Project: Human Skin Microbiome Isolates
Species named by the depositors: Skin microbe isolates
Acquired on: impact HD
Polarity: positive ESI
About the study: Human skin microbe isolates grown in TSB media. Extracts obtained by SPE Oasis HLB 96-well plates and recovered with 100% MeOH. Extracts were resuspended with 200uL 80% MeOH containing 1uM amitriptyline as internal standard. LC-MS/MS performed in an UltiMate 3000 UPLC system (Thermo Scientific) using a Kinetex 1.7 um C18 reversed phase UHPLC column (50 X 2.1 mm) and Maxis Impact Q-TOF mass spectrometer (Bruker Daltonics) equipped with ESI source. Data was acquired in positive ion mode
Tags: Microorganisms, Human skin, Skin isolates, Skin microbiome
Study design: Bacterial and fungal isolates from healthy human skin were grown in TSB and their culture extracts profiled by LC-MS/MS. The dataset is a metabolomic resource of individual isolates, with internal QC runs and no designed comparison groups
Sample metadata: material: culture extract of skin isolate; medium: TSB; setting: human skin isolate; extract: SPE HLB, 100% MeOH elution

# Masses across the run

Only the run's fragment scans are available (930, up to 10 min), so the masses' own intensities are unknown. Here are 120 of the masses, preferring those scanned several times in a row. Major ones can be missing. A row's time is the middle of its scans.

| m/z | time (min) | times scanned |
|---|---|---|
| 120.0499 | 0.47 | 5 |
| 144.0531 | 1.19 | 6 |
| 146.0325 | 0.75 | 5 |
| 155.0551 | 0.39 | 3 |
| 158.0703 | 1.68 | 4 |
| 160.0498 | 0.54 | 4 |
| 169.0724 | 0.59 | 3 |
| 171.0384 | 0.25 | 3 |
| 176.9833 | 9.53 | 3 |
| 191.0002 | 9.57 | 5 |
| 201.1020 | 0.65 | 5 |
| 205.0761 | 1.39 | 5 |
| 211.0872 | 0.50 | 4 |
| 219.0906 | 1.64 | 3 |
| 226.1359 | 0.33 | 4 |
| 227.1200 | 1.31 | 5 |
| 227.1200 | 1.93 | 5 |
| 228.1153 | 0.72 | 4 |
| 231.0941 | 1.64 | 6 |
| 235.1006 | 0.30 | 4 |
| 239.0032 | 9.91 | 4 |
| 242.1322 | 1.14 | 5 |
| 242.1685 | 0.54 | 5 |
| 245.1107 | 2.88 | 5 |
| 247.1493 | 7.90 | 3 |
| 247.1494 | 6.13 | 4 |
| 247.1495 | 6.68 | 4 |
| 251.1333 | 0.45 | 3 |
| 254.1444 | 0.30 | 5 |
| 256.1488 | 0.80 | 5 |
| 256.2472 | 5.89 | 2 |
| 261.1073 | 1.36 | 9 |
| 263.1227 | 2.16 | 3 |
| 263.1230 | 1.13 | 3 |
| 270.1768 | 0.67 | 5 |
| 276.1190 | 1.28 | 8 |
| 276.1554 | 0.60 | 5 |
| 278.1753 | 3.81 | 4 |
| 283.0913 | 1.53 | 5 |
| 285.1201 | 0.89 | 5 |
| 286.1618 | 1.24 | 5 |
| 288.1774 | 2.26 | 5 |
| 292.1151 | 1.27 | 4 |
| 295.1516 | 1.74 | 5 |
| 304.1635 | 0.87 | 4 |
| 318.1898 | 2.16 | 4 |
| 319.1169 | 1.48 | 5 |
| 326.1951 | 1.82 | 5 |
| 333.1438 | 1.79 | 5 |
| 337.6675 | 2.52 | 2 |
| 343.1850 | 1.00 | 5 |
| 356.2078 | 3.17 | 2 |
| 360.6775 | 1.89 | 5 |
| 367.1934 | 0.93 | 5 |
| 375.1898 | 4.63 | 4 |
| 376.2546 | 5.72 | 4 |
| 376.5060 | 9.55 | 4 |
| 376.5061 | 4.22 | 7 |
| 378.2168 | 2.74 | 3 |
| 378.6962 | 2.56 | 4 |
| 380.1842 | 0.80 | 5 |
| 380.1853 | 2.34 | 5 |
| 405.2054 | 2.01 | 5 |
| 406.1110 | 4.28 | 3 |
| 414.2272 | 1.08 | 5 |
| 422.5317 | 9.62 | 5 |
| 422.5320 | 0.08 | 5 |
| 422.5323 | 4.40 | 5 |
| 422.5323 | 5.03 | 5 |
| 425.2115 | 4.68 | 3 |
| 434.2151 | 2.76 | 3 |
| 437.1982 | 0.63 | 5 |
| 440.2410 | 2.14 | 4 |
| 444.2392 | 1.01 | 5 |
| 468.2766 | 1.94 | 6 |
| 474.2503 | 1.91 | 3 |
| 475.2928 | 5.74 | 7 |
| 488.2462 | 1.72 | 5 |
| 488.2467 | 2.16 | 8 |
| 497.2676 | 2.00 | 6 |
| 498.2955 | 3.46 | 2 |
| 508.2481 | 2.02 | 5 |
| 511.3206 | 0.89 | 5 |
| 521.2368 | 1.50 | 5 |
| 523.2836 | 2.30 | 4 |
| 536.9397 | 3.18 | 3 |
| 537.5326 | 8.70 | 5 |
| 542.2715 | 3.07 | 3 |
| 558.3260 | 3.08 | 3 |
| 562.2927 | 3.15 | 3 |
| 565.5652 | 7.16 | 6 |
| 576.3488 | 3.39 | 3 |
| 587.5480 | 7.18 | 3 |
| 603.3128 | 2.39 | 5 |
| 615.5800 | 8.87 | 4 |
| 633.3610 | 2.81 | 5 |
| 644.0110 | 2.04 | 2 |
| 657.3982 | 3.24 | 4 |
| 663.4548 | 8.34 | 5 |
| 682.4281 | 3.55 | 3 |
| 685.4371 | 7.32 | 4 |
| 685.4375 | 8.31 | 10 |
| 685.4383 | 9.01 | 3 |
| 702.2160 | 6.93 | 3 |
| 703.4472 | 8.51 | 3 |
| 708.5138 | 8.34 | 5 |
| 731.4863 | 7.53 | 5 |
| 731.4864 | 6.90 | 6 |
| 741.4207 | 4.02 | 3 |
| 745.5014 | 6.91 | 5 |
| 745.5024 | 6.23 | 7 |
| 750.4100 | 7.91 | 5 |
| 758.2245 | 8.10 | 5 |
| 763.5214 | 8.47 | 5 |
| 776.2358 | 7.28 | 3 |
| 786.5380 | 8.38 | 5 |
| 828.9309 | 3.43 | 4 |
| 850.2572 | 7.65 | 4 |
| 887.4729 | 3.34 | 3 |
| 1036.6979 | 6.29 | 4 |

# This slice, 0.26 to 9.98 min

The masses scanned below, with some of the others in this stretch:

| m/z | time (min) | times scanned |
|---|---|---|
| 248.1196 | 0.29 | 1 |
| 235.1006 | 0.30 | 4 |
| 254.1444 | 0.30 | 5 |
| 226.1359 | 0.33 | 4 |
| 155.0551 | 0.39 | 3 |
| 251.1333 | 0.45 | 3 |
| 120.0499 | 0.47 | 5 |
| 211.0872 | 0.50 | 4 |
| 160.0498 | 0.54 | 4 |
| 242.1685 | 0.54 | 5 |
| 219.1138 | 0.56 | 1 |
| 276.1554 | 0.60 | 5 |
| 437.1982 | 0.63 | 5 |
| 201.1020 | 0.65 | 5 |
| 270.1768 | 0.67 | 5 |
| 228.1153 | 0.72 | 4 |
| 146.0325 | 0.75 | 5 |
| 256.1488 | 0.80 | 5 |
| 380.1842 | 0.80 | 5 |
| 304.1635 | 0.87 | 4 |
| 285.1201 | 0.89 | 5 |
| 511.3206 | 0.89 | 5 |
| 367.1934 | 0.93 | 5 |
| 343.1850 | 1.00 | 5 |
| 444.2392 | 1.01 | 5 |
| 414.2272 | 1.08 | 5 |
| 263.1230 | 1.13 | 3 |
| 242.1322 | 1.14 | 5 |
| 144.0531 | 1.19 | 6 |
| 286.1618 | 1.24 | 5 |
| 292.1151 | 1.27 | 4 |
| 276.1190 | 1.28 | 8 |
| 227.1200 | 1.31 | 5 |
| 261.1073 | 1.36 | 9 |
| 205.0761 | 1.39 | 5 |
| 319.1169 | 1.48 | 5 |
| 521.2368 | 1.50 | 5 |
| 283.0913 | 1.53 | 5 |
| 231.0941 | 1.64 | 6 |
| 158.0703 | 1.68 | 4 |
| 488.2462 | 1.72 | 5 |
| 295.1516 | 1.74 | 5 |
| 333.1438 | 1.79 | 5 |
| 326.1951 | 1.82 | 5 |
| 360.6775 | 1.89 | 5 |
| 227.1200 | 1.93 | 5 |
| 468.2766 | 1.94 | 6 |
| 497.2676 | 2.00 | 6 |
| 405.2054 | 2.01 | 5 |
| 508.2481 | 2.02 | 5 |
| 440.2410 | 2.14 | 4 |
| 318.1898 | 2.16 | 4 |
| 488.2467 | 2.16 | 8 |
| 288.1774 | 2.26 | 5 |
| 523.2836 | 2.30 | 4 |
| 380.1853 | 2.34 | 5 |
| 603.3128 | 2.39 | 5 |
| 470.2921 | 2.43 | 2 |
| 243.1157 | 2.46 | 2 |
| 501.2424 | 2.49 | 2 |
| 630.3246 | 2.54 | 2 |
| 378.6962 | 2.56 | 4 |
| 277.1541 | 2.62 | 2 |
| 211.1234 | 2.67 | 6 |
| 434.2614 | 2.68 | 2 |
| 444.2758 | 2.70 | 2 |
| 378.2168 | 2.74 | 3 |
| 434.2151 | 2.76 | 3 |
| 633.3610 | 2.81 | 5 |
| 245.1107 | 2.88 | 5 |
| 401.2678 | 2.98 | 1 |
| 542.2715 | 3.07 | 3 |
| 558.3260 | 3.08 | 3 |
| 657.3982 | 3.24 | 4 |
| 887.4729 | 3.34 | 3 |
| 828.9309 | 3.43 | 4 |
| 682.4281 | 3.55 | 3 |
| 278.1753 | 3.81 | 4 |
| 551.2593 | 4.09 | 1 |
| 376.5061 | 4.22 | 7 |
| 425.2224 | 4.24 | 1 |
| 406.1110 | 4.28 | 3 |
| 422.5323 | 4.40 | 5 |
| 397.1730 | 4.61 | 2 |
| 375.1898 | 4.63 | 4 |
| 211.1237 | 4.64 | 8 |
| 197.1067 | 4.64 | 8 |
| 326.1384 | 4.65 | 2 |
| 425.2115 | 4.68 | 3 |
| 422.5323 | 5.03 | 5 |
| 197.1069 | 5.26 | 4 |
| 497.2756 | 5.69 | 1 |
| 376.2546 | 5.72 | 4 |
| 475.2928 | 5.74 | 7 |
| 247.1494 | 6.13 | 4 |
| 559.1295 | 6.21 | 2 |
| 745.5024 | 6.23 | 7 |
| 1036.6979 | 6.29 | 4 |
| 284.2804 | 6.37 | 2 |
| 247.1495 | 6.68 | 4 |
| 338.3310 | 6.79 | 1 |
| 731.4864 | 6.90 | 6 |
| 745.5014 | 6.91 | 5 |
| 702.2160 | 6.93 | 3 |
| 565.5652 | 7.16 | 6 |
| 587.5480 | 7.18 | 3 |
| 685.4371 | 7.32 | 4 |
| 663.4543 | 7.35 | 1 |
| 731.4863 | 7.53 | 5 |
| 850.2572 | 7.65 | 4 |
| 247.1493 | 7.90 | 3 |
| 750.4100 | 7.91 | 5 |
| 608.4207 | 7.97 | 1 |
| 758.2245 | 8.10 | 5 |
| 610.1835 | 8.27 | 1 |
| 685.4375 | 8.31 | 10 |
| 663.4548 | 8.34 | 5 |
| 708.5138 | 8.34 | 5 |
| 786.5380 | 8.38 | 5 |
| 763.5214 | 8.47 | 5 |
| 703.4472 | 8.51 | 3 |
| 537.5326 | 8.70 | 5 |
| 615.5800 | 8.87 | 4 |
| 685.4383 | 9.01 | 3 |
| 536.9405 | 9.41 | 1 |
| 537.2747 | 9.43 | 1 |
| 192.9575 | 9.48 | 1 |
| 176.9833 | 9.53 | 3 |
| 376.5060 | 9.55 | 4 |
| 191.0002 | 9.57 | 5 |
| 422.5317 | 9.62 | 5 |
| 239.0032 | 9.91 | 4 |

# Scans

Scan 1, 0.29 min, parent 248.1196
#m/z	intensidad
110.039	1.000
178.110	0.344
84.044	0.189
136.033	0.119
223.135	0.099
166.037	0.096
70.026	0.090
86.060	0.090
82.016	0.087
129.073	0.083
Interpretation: Formula: undetermined. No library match.

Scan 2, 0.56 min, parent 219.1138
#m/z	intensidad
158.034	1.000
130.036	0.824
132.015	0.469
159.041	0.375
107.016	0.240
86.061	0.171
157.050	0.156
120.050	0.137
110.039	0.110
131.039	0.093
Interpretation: Formula: undetermined. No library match.

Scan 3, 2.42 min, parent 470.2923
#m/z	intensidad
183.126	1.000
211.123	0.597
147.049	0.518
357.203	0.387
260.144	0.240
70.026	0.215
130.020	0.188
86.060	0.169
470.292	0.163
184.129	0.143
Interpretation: By mass alone: 86.060 C4H8NO+. Formula: undetermined. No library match.

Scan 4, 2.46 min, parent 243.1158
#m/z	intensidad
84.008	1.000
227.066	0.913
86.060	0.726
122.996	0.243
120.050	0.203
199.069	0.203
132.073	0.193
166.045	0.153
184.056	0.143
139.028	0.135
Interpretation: By mass alone: 86.060 C4H8NO+, 84.008 C3H2NO2+. Formula: undetermined. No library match.

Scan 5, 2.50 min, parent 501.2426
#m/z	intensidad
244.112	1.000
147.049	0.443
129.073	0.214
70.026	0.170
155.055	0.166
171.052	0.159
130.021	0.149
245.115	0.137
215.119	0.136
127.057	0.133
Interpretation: Formula: undetermined. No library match.

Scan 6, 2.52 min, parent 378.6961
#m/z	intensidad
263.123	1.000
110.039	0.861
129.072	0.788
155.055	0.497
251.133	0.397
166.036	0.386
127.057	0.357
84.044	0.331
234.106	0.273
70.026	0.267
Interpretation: By mass alone: 84.044 C4H6NO+. Possible markers: 84.044 (glutamate or glutamine fragment). Formula: undetermined. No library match.

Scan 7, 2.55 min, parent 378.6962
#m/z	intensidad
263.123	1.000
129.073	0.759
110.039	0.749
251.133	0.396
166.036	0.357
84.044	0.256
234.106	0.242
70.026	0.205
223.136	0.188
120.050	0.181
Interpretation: By mass alone: 84.044 C4H6NO+. Possible markers: 84.044 (glutamate or glutamine fragment). Formula: undetermined. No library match.

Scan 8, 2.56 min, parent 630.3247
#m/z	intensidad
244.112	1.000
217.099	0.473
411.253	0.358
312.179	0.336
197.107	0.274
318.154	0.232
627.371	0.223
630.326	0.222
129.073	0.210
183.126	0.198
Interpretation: Formula: undetermined. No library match.

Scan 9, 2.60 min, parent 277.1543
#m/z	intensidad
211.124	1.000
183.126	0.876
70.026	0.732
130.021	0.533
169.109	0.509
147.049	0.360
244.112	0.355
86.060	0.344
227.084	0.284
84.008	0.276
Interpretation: By mass alone: 86.060 C4H8NO+, 84.008 C3H2NO2+. Formula: undetermined. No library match.

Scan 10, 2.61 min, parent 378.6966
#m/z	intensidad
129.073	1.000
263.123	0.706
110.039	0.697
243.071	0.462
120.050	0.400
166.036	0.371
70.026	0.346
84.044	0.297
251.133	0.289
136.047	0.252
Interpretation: By mass alone: 84.044 C4H6NO+. Possible markers: 84.044 (glutamate or glutamine fragment). Formula: undetermined. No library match.

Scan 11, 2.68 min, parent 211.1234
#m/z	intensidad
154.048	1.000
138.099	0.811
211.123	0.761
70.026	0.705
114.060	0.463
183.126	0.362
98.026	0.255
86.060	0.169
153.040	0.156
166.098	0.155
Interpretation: Formula: undetermined. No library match.

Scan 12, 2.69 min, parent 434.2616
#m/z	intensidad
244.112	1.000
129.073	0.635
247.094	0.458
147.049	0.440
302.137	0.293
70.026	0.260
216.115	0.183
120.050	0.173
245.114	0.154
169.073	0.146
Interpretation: Formula: undetermined. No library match.

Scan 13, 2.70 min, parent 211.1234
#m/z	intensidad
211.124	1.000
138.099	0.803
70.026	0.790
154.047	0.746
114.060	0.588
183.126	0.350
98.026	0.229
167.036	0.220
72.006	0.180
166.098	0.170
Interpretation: Formula: undetermined. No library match.

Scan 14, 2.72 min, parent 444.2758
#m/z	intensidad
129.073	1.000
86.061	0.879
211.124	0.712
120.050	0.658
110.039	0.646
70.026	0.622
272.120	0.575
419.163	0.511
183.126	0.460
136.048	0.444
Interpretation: By mass alone: 86.061 C4H8NO+. Formula: undetermined. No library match.

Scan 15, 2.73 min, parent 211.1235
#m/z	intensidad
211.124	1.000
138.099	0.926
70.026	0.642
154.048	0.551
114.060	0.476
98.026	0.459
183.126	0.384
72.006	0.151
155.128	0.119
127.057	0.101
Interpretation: Formula: undetermined. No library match.

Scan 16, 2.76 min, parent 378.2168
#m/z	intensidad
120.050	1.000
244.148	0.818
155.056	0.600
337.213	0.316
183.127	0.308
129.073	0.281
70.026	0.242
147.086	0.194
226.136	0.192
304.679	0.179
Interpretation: Formula: undetermined. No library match.

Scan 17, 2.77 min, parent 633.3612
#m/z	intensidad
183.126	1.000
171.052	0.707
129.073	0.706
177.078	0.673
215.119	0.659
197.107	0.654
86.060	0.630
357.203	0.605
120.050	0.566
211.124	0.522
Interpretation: By mass alone: 86.060 C4H8NO+. Formula: undetermined. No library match.

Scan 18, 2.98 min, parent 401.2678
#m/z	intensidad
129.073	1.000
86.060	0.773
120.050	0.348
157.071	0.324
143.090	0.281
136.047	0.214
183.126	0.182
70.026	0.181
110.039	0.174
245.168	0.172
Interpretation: By mass alone: 86.060 C4H8NO+. Formula: undetermined. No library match.

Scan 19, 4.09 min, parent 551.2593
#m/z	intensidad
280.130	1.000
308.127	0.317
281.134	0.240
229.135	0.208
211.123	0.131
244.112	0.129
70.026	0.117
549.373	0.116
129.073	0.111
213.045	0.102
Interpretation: Formula: undetermined. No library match.

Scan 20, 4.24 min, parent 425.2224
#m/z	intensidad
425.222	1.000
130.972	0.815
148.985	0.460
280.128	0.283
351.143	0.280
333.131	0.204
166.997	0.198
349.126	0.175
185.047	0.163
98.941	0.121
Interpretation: Formula: undetermined. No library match.

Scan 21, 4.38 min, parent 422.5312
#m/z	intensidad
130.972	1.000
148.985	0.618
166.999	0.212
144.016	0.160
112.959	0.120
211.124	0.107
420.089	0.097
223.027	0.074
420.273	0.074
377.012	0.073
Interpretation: Likely inorganic or metal-containing ion.

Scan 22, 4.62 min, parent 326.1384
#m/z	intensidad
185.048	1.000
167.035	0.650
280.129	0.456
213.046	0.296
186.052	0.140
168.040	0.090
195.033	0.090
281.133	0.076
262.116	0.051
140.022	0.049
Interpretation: Ion C19H20NO4+, likely [M+H]+ of C19H19NO4; structure open.

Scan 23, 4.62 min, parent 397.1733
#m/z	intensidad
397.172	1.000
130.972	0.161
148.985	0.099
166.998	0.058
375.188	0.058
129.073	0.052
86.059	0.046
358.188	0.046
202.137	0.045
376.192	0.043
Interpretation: Best ion formula, uncertain: C20H26N2NaO5+. A better scan would help confirm this.

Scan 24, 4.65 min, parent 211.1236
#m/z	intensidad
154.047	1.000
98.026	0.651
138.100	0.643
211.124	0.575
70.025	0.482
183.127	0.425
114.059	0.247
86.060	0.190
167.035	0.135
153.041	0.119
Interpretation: Formula: undetermined. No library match.

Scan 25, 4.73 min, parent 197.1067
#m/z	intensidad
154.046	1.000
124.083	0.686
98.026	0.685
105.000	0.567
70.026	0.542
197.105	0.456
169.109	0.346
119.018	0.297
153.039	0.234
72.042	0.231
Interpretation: Formula: undetermined. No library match.

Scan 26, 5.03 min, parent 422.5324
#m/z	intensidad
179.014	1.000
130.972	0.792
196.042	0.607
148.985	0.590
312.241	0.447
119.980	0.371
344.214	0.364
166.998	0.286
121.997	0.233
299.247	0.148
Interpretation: Likely inorganic or metal-containing ion. A better scan would help confirm this.

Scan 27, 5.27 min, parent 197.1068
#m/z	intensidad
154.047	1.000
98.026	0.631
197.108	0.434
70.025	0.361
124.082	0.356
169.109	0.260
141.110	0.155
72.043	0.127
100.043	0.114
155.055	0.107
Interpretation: Formula: undetermined. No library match.

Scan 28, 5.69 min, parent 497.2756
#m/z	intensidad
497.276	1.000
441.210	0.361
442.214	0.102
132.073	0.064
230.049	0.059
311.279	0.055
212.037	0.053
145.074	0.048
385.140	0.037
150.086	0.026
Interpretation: Best ion formula, uncertain: C26H34N8NaO+. A better scan would help confirm this.

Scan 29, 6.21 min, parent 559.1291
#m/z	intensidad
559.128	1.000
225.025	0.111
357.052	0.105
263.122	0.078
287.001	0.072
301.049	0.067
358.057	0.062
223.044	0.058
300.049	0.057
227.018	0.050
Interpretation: Best ion formula, uncertain: C26H25ClN6NaO3S+. A better scan would help confirm this.
Ranked candidates for C26H25ClN6O3S [M+Na]+: N#CCCN(C1CCCC1)S(=O)(=O)c1ccc(Nc2ncc3c(n2)-c2ccc(Cl)cc2NC(=O)C3)cc1: 0.08; [C-]#[N+]CCN(C1CCCC1)S(=O)(=O)c1ccc(Nc2ncc3c(n2)-c2ccc(Cl)cc2NC(=O)C3)cc1: 0.03; something else: 0.89

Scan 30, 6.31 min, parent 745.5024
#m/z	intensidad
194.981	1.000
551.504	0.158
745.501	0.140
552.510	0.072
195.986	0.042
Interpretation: Best ion formula, uncertain: C38H75NaO10P+. This ion alone may not settle the call.

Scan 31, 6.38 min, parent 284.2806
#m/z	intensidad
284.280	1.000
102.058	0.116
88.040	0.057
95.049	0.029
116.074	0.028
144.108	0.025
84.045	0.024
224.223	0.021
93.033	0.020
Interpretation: By mass alone: 84.045 C4H6NO+. Possible markers: 84.045 (glutamate or glutamine fragment). Formula: undetermined. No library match.

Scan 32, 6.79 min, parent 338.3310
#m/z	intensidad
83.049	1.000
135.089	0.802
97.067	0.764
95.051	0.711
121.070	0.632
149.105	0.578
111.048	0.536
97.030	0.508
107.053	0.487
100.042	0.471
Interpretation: By mass alone: 83.049 C5H7O+. Formula: undetermined. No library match.

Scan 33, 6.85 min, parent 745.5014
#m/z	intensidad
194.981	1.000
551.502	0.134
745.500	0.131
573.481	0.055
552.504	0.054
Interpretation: Best ion formula, uncertain: C38H75NaO10P+.

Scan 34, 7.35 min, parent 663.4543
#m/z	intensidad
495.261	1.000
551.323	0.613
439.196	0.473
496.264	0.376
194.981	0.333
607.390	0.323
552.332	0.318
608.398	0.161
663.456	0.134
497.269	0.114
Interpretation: Ion formula C42H64O4P+; adduct and structure open. A better scan would help confirm this.

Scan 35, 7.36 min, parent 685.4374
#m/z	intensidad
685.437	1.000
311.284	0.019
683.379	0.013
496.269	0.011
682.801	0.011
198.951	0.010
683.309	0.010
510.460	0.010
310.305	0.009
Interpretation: Best ion formula, uncertain: C37H67O7P2+. A better scan would help confirm this.

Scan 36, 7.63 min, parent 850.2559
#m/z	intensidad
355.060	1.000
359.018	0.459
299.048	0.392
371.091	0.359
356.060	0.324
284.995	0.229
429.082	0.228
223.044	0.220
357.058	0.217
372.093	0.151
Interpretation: Best ion formula, uncertain: C42H44NO18+. This ion alone may not settle the call.
Annotated peaks: 223.044 C7H11O8+; 356.060 C14H14NO10+; 371.091 C23H15O5+; 429.082 C21H17O10+

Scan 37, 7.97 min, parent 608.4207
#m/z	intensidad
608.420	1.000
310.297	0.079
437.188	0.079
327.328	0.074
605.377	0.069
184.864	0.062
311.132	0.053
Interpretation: Best ion formula, uncertain: C31H64NO6P2+. A better scan would help confirm this.

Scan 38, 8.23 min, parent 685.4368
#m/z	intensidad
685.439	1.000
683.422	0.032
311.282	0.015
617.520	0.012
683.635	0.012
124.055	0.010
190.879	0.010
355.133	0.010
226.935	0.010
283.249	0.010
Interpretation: Ion formula C42H63NaO4P+; adduct and structure open. This ion alone may not settle the call.

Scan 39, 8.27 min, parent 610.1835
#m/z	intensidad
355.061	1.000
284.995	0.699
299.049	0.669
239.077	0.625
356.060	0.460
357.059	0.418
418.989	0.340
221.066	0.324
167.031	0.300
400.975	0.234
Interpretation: Formula: undetermined. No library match.

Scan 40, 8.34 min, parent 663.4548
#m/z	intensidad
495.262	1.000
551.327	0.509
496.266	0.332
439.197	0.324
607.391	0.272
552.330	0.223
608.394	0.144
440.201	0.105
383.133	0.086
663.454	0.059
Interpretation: Ion formula C42H64O4P+; adduct and structure open. A better scan would help confirm this.

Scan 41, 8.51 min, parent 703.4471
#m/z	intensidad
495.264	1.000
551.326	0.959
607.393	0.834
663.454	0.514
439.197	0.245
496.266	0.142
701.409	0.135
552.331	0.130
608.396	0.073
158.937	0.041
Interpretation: Best ion formula, uncertain: C42H65NaO5P+.
Annotated peaks: 551.326 C32H49NaO4P+; 607.393 C38H56O4P+ loss of C4H9NaO

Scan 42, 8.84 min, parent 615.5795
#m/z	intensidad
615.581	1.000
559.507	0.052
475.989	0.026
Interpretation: Likely inorganic or metal-containing ion. A better scan would help confirm this.

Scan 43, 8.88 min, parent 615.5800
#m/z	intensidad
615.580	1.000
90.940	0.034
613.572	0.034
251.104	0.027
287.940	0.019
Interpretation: Likely inorganic or metal-containing ion.

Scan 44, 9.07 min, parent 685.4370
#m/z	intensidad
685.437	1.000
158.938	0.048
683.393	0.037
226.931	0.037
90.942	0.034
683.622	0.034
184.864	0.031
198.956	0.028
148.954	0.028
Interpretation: Best ion formula, uncertain: C42H63NaO4P+. This ion alone may not settle the call.

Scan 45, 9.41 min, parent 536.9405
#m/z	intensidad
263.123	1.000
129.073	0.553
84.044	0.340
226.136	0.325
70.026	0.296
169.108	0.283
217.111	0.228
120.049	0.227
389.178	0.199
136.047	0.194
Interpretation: By mass alone: 84.044 C4H6NO+. Possible markers: 84.044 (glutamate or glutamine fragment). Formula: undetermined. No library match.

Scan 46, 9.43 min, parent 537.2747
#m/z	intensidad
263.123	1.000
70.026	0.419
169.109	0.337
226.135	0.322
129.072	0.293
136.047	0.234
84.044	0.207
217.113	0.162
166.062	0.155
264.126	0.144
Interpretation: By mass alone: 169.109 C7H13N4O+, 84.044 C4H6NO+. Possible markers: 84.044 (glutamate or glutamine fragment). Formula: undetermined. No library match.

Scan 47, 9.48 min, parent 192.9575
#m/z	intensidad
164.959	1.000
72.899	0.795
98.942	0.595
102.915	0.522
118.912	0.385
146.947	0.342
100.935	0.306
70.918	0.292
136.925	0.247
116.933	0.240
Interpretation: Likely inorganic or metal-containing ion.

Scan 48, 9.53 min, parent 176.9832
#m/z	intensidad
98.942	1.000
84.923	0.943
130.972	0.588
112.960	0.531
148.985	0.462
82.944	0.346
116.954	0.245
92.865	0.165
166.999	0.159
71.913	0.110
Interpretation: Likely inorganic or metal-containing ion.

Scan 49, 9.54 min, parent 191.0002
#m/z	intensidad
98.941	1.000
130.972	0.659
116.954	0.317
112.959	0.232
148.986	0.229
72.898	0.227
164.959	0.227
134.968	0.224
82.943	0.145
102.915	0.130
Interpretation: Likely inorganic or metal-containing ion.

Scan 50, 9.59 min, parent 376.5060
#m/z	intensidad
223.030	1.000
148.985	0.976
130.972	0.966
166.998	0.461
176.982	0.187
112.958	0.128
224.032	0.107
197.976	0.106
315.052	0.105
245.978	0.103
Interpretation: Likely inorganic or metal-containing ion. A better scan would help confirm this.

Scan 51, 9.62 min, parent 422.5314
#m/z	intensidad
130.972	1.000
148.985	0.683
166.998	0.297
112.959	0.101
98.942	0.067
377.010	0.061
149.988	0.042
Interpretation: Likely inorganic or metal-containing ion.

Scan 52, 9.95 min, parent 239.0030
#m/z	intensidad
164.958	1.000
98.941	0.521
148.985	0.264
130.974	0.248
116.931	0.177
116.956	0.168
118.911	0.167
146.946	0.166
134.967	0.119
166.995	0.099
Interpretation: Likely inorganic or metal-containing ion.

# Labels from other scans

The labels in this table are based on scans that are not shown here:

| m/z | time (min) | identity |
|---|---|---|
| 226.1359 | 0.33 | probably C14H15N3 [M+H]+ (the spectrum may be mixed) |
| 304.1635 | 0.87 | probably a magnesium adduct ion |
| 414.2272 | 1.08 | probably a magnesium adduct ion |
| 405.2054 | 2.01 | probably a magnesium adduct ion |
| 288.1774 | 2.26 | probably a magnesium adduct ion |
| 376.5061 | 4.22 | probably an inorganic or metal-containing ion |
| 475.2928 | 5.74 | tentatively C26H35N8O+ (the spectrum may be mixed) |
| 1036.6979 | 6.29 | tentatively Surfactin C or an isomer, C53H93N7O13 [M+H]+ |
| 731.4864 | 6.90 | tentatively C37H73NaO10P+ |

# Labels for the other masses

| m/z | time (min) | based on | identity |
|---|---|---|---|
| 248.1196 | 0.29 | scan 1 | no label |
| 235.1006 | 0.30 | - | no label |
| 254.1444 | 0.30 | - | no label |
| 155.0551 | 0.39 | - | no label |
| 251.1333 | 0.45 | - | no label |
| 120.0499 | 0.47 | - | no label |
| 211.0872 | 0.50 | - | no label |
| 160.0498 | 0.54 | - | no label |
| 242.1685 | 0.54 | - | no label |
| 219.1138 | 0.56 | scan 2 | no label |
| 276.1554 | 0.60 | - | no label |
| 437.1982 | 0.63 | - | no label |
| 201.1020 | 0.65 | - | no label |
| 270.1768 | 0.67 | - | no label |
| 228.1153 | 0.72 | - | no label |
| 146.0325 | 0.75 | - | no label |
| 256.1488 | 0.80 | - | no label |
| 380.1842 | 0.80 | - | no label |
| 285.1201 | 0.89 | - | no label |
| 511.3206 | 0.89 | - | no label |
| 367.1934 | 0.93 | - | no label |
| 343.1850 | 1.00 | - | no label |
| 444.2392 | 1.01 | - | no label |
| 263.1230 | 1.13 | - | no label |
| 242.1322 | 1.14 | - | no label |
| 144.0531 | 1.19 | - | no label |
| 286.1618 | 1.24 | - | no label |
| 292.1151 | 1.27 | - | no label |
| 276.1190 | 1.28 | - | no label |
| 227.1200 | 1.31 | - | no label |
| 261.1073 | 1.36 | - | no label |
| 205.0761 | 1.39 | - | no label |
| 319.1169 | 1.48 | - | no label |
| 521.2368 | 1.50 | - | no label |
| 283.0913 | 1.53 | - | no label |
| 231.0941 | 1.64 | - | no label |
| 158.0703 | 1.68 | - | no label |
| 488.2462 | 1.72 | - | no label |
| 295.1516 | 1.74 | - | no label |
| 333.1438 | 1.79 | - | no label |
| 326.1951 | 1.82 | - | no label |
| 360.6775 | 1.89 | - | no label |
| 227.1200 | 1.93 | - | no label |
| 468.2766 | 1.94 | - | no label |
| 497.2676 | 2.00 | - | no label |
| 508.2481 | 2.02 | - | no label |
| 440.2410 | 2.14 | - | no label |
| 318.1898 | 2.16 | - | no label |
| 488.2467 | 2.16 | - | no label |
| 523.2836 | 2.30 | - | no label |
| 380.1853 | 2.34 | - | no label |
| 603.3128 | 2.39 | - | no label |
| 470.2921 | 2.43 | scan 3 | no label |
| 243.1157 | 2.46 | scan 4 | no label |
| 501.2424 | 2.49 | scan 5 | no label |
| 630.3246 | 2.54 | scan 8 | no label |
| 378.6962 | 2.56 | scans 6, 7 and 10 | no label |
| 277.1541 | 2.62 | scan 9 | no label |
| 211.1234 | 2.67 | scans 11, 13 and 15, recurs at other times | no label (perhaps background, or a peak's tail) |
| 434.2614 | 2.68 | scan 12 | no label |
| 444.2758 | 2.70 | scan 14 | no label |
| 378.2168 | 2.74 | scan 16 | no label |
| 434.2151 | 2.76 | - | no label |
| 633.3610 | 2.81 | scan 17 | no label |
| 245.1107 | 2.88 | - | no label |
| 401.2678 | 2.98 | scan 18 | no label |
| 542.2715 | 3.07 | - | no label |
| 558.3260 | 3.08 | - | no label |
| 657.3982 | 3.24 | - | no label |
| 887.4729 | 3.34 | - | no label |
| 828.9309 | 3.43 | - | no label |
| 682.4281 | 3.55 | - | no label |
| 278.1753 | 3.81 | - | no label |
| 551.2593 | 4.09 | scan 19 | no label |
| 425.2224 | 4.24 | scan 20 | no label |
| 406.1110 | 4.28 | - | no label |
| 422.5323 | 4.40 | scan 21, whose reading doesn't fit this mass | no label |
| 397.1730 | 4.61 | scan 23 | tentatively C20H26N2NaO5+ |
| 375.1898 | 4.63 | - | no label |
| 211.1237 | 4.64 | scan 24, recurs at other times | no label (perhaps background, or a peak's tail) |
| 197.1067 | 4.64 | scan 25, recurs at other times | no label (perhaps background, or a peak's tail) |
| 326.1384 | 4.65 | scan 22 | probably C19H19NO4 [M+H]+ |
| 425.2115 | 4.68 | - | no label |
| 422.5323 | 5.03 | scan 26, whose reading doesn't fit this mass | no label |
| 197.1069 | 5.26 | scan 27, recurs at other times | no label (perhaps background, or a peak's tail) |
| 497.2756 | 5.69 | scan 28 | tentatively C26H34N8NaO+ |
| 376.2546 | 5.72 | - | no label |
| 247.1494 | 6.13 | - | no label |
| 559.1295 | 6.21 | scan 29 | tentatively C26H25ClN6NaO3S+ |
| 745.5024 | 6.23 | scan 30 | tentatively C38H75NaO10P+ |
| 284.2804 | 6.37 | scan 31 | no label |
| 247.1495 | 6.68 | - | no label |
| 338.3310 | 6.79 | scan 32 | no label |
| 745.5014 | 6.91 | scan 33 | tentatively C38H75NaO10P+ |
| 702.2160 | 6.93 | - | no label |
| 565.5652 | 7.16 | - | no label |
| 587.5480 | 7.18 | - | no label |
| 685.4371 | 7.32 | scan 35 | tentatively C37H67O7P2+ |
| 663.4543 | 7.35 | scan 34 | probably C42H64O4P+ |
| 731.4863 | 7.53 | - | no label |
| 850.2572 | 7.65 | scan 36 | tentatively C42H44NO18+ |
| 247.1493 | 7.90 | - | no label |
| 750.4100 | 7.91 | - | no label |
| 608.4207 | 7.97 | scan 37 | tentatively C31H64NO6P2+ |
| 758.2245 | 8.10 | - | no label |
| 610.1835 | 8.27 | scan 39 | no label |
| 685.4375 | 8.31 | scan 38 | probably C42H63NaO4P+ |
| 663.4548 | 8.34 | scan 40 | probably C42H64O4P+ |
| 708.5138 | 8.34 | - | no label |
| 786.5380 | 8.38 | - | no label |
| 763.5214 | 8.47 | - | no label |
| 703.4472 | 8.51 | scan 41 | tentatively C42H65NaO5P+ |
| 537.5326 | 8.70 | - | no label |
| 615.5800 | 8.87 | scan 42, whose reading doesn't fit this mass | no label |
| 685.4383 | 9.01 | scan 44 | tentatively C42H63NaO4P+ |
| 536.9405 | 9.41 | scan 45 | no label |
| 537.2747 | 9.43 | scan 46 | no label |
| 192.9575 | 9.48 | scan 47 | probably an inorganic or metal-containing ion |
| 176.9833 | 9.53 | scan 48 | probably an inorganic or metal-containing ion |
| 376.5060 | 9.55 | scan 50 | probably an inorganic or metal-containing ion |
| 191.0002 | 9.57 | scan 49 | probably an inorganic or metal-containing ion |
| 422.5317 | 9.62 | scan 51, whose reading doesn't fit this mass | no label |
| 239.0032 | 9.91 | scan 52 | probably an inorganic or metal-containing ion |